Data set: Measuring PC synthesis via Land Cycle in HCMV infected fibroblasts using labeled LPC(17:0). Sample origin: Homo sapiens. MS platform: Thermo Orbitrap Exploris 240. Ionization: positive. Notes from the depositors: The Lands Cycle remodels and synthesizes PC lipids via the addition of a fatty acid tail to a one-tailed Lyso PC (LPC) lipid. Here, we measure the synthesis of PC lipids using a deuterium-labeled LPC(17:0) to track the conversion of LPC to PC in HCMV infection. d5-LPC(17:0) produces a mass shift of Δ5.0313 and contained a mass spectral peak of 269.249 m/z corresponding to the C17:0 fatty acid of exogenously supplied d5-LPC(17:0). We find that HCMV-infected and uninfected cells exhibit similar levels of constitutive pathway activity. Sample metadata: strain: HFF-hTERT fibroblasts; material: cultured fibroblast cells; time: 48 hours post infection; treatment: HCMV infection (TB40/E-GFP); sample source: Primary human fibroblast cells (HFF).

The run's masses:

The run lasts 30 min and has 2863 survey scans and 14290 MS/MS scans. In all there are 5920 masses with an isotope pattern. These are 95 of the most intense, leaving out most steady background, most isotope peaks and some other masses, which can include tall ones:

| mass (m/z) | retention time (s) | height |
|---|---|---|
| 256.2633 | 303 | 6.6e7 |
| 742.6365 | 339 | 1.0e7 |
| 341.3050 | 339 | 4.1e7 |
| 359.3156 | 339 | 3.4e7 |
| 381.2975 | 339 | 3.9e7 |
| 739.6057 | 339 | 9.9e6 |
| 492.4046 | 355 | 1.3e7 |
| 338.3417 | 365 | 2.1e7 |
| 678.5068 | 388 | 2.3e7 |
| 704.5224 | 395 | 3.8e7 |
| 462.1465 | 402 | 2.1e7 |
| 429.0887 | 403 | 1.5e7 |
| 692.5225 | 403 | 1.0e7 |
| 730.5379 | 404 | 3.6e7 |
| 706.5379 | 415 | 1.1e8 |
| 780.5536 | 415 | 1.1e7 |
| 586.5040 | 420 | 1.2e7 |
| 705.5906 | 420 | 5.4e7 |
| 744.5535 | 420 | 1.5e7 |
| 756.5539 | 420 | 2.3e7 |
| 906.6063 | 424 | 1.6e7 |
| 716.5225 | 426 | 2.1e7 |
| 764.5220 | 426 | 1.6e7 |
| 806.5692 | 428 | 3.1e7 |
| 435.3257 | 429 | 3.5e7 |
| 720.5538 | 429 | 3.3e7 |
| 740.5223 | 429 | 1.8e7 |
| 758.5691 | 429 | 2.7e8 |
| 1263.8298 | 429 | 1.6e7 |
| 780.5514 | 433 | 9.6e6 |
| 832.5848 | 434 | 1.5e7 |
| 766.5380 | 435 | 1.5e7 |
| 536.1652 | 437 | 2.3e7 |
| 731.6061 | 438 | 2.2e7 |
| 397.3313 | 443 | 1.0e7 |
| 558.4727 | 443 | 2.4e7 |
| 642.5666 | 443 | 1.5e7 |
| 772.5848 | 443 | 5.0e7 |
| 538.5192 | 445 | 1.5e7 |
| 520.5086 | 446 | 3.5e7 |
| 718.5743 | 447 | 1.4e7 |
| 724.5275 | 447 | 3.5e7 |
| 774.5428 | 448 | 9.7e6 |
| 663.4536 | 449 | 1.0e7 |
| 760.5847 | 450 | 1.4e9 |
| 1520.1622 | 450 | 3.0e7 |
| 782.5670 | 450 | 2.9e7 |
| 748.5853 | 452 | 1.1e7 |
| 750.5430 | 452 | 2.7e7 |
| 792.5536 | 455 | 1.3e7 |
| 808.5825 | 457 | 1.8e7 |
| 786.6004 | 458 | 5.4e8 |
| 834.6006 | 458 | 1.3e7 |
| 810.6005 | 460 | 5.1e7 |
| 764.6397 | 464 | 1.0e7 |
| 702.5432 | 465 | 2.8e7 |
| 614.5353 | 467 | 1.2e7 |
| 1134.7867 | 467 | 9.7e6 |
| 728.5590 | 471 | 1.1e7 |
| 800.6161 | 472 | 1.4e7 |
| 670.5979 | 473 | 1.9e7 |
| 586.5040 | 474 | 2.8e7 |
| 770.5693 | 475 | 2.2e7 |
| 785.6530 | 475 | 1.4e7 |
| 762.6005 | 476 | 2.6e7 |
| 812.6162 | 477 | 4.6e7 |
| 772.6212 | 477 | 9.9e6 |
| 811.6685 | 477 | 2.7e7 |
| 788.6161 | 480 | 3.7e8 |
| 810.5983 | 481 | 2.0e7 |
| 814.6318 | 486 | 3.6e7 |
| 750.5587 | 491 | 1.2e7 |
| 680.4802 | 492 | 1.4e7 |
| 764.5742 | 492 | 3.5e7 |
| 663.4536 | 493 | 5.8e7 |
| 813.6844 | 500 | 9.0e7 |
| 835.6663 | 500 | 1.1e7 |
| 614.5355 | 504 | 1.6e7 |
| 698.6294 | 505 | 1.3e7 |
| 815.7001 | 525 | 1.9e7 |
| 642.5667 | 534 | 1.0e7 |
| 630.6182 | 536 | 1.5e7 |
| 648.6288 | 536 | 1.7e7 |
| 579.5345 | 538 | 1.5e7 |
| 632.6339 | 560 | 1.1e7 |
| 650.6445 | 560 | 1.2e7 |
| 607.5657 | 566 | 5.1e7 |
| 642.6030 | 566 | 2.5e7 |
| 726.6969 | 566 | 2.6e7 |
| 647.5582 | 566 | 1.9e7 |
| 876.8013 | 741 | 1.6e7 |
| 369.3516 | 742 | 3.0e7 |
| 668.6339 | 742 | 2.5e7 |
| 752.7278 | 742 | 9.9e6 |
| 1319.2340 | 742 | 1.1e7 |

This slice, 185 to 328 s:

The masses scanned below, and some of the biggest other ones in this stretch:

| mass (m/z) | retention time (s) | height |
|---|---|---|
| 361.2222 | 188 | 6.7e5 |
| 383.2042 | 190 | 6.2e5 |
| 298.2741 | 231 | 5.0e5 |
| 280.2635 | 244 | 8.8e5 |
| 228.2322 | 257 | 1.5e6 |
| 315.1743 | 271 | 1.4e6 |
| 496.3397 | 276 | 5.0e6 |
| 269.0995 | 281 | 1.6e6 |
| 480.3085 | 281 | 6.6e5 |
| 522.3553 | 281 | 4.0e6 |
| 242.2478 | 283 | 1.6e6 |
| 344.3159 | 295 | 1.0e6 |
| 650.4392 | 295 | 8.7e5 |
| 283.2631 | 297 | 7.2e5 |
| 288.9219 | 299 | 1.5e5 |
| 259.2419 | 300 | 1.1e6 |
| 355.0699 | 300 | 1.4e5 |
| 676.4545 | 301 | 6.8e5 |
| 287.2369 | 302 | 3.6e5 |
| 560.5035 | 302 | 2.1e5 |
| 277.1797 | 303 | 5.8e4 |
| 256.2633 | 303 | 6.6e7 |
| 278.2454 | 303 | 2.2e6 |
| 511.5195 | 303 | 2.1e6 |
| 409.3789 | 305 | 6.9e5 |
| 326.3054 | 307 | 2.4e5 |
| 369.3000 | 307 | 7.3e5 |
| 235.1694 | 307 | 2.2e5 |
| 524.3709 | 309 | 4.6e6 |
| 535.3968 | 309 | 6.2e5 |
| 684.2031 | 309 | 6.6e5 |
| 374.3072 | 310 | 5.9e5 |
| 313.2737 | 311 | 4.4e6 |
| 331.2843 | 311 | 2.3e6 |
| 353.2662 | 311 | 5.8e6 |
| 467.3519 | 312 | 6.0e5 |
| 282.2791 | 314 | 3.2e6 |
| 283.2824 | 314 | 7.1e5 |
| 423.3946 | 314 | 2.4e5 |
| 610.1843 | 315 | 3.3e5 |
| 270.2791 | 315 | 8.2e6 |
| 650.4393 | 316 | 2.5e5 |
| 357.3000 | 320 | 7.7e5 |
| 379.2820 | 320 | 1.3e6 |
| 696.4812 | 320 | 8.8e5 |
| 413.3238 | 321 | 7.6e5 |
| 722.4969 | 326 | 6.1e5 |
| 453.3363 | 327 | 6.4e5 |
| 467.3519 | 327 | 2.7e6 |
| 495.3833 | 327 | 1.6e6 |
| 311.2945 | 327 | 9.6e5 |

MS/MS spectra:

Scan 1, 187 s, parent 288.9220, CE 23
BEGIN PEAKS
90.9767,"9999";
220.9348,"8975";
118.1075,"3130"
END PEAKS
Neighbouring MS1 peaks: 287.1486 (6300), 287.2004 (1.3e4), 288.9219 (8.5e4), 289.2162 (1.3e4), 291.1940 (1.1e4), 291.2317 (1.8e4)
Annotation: Likely inorganic or metal-containing ion. A better scan would help confirm this.

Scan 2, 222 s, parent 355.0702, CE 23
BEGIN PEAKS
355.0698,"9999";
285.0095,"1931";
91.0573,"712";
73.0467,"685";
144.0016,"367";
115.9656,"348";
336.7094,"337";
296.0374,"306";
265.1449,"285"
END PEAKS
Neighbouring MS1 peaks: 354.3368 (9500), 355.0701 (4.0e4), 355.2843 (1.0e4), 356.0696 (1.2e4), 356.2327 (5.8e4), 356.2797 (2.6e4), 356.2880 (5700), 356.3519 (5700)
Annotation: Likely siloxane background ion.

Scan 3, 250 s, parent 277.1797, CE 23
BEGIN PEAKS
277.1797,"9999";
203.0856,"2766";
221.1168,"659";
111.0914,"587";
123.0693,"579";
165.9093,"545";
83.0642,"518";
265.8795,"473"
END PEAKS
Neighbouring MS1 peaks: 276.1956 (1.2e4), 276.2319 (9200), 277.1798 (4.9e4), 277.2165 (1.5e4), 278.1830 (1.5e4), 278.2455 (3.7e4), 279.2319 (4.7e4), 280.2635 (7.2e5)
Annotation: Ion formula probably C17H25O3+. A better scan would help confirm this.

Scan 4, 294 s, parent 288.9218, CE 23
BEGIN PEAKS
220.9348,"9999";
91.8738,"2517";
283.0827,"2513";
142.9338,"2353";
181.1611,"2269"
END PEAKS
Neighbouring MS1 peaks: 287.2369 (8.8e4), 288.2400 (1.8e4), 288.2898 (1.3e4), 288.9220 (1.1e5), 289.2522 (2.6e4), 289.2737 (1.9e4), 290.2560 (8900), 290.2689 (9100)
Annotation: Likely inorganic or metal-containing ion.

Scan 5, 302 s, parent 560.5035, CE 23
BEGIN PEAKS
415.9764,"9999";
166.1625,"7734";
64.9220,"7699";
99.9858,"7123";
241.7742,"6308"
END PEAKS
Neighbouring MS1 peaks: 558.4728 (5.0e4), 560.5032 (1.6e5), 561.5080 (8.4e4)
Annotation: Likely inorganic or metal-containing ion.

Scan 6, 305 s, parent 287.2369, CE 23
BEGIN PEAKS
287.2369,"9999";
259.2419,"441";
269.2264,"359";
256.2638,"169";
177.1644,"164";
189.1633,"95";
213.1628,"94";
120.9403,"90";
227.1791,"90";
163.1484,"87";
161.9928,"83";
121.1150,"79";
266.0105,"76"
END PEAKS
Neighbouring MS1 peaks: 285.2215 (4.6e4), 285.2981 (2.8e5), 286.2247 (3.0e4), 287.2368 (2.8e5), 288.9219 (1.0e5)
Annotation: Ion formula C20H31O+; adduct and structure open.
Peaks: 287.2369 = precursor; 269.2264 = C20H29+ (H2O lost); 259.2419 = C19H31+ (CO lost); 227.1791 = C17H23+ (C3H8O lost); 213.1628 = C16H21+ (C4H10O lost); 189.1633 = C14H21+ (C6H10O lost); 177.1644 = C13H21+; 163.1484 = C12H19+

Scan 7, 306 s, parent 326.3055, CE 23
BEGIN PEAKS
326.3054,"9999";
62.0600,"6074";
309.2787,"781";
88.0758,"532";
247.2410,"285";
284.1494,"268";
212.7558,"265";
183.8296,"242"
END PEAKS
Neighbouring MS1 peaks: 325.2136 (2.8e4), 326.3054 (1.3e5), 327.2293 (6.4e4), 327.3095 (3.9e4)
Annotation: N-acylethanolamine; NAE 18:1; C20H39NO2; [M+H]+.
Peaks: 326.3054 = precursor; 309.2787 = C20H37O2+ (NH3 lost); 247.2410 = C18H31+; 88.0758 = C4H10NO+; 62.0600 = C2H8NO+

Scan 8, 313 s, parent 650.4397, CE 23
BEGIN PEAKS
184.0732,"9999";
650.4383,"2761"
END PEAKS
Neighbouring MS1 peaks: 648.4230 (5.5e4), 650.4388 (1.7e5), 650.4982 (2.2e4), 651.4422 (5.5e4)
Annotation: Tentatively the lipid PC 25:1;O (C33H64NO9P, [M+H]+).
Peaks: 650.4383 = precursor; 184.0732 = C5H15NO4P+

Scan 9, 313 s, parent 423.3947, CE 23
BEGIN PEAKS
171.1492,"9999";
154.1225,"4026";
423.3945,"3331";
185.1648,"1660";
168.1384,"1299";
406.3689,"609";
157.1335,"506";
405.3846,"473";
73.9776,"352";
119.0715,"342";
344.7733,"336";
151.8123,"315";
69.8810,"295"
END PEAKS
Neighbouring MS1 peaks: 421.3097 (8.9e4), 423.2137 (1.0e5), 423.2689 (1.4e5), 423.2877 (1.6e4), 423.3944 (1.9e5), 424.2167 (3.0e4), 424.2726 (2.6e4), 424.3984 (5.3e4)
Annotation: Ion formula C26H51N2O2+; adduct and structure open.
Peaks: 423.3945 = precursor; 406.3689 = C26H48NO2+ (NH3 lost); 405.3846 = C26H49N2O+ (H2O lost); 185.1648 = C10H21N2O+; 171.1492 = C9H19N2O+; 168.1384 = C10H18NO+; 157.1335 = C8H17N2O+; 154.1225 = C9H16NO+

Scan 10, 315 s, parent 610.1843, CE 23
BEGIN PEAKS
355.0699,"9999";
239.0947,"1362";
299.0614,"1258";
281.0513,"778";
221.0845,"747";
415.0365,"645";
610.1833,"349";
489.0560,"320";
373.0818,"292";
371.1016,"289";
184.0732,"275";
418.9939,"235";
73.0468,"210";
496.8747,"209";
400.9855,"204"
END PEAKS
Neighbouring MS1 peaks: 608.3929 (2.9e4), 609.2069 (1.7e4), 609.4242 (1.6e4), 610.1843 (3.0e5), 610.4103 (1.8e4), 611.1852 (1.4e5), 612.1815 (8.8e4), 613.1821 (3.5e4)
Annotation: Likely siloxane background ion.

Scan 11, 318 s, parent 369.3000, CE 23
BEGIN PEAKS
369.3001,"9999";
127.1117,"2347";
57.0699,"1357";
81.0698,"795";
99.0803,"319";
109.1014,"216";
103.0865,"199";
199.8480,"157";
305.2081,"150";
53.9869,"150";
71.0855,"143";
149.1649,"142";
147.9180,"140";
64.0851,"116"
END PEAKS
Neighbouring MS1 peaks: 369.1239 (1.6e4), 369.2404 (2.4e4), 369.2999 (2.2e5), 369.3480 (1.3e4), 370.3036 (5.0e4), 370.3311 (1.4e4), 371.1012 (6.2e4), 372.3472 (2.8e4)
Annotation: Ion formula probably C22H41O4+.
Peaks: 369.3001 = precursor; 127.1117 = C8H15O+; 109.1014 = C8H13+; 99.0803 = C6H11O+; 81.0698 = C6H9+; 71.0855 = C5H11+; 57.0699 = C4H9+

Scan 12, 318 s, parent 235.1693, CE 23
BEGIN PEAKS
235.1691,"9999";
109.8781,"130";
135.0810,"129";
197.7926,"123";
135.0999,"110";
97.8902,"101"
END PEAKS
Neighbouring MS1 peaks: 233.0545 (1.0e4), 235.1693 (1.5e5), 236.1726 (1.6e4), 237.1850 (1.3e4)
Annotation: Ion formula probably C15H23O2+. A better scan would help confirm this.

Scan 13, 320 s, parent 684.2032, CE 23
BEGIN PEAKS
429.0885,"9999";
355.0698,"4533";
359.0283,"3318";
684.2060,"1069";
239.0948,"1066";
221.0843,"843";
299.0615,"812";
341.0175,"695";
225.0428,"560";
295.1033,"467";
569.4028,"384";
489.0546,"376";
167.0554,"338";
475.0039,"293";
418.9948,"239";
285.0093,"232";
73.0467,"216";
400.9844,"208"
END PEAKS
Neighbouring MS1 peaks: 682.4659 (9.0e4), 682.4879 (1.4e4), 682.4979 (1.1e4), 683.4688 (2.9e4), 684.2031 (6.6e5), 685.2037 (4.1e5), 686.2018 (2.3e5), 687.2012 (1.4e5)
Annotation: Likely siloxane background ion.

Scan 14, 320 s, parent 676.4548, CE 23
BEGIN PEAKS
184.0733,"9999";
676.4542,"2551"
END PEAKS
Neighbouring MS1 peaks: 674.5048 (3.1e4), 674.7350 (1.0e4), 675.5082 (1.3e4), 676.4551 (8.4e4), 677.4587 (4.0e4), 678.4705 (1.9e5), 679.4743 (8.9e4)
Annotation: Ion formula probably C35H67NO9P+. Likely class: Glycerophospholipids.
Peaks: 676.4542 = precursor; 184.0733 = C5H15NO4P+

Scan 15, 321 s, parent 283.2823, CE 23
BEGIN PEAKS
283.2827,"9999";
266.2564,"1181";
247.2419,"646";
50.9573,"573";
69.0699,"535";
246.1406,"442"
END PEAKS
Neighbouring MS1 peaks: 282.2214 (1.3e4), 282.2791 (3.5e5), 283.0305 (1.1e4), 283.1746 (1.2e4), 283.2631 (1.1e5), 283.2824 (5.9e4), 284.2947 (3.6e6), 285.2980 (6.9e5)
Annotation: Ion formula C18H36NO+; adduct and structure open. What was isolated is the M+1 isotope of that ion. The spectrum may be mixed.

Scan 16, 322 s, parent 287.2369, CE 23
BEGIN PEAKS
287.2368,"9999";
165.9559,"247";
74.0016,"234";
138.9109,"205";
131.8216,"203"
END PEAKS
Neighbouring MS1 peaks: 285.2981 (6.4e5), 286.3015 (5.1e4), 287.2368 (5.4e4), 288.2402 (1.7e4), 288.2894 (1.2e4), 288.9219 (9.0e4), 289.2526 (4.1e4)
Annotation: Ion formula probably C20H31O+. This ion alone may not settle the call.

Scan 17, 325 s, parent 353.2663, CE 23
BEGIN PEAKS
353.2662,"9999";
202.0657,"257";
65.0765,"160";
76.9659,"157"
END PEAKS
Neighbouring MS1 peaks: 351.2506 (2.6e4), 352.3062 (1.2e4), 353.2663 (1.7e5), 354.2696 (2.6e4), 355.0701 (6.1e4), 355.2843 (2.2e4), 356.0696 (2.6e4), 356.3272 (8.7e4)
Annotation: Likely siloxane background ion. A better scan would help confirm this.

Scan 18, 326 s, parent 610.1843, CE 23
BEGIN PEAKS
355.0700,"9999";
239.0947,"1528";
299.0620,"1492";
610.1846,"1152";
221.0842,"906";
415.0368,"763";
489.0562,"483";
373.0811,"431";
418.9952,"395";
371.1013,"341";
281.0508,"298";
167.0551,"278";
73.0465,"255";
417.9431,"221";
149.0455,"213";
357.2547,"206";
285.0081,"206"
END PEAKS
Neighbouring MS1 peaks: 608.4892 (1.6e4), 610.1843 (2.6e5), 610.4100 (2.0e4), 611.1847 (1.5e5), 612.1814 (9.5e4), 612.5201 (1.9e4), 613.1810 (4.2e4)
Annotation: Likely siloxane background ion.

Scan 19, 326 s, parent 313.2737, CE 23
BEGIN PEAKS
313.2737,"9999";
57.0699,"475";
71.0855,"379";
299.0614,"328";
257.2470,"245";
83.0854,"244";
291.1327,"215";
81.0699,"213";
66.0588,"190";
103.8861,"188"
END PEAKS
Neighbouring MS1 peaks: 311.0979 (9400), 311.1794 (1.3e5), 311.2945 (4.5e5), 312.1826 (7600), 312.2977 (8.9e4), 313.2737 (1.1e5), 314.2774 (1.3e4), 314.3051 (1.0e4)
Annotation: Ion formula probably C19H37O3+. May be an in-source fragment.
Peaks: 313.2737 = precursor; 257.2470 = C16H33O2+ (C3H4O lost); 83.0854 = C6H11+; 81.0699 = C6H9+; 71.0855 = C5H11+; 57.0699 = C4H9+

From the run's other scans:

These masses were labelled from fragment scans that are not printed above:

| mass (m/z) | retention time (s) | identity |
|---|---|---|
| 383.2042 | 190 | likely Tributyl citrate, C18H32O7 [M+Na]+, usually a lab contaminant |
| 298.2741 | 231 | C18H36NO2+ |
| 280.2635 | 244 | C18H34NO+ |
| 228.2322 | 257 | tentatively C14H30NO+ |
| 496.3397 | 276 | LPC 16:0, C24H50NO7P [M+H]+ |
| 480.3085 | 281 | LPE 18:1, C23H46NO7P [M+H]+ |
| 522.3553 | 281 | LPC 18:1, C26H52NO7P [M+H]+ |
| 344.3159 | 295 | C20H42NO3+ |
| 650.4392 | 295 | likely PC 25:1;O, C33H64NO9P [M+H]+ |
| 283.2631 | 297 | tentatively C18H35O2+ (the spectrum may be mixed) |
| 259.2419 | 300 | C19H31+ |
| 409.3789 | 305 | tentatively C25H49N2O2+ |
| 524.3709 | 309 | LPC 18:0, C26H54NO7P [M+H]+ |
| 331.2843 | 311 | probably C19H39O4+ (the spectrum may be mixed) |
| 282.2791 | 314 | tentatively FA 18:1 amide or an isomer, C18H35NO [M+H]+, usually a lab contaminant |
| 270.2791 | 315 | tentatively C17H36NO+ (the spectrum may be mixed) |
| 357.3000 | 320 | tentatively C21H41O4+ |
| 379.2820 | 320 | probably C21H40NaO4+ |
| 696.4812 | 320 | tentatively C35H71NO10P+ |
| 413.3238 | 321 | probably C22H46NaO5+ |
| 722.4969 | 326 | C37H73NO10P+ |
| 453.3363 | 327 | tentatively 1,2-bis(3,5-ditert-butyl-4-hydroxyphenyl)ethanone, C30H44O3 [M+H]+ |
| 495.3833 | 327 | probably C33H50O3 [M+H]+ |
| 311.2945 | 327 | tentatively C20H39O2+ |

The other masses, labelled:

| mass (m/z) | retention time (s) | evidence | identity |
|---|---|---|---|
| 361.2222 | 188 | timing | probably [M+H]+ of the molecule that gives 383.2042 (likely Tributyl citrate), usually a lab contaminant |
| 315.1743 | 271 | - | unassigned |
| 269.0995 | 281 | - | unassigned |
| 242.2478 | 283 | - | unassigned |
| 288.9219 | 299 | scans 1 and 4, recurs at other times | probably an inorganic or metal-containing ion (perhaps background, or a peak's tail) |
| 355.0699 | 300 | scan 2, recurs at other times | probably a siloxane background ion (perhaps background, or a peak's tail) |
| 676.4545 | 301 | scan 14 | tentatively C35H67NO9P+ |
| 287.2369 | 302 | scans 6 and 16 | C20H31O+ |
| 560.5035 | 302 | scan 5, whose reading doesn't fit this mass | unassigned |
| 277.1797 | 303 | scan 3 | tentatively C17H25O3+ |
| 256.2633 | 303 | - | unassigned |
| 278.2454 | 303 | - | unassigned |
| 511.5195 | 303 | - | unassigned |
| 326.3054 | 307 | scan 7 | NAE 18:1, C20H39NO2 [M+H]+ |
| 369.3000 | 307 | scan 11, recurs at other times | tentatively C22H41O4+ (perhaps background, or a peak's tail) |
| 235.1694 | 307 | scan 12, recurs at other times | tentatively C15H23O2+ (perhaps background, or a peak's tail) |
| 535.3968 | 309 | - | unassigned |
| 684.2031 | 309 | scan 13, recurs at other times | probably a siloxane background ion (perhaps background, or a peak's tail) |
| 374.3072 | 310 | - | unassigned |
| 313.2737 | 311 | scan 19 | tentatively C19H37O3+ |
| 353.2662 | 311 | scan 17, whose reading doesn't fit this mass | unassigned |
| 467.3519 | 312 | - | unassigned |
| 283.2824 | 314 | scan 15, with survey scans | probably an isotope peak of 282.2791 |
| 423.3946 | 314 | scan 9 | C26H51N2O2+ |
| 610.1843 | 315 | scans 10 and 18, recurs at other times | probably a siloxane background ion (perhaps background, or a peak's tail) |
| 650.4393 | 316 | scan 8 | tentatively PC 25:1;O, C33H64NO9P [M+H]+ |
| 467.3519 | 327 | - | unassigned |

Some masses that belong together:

- At 190 s, 2 masses probably come from one molecule, likely Tributyl citrate (C18H32O7), usually a lab contaminant: 383.2042 [M+Na]+ and 361.2222 [M+H]+.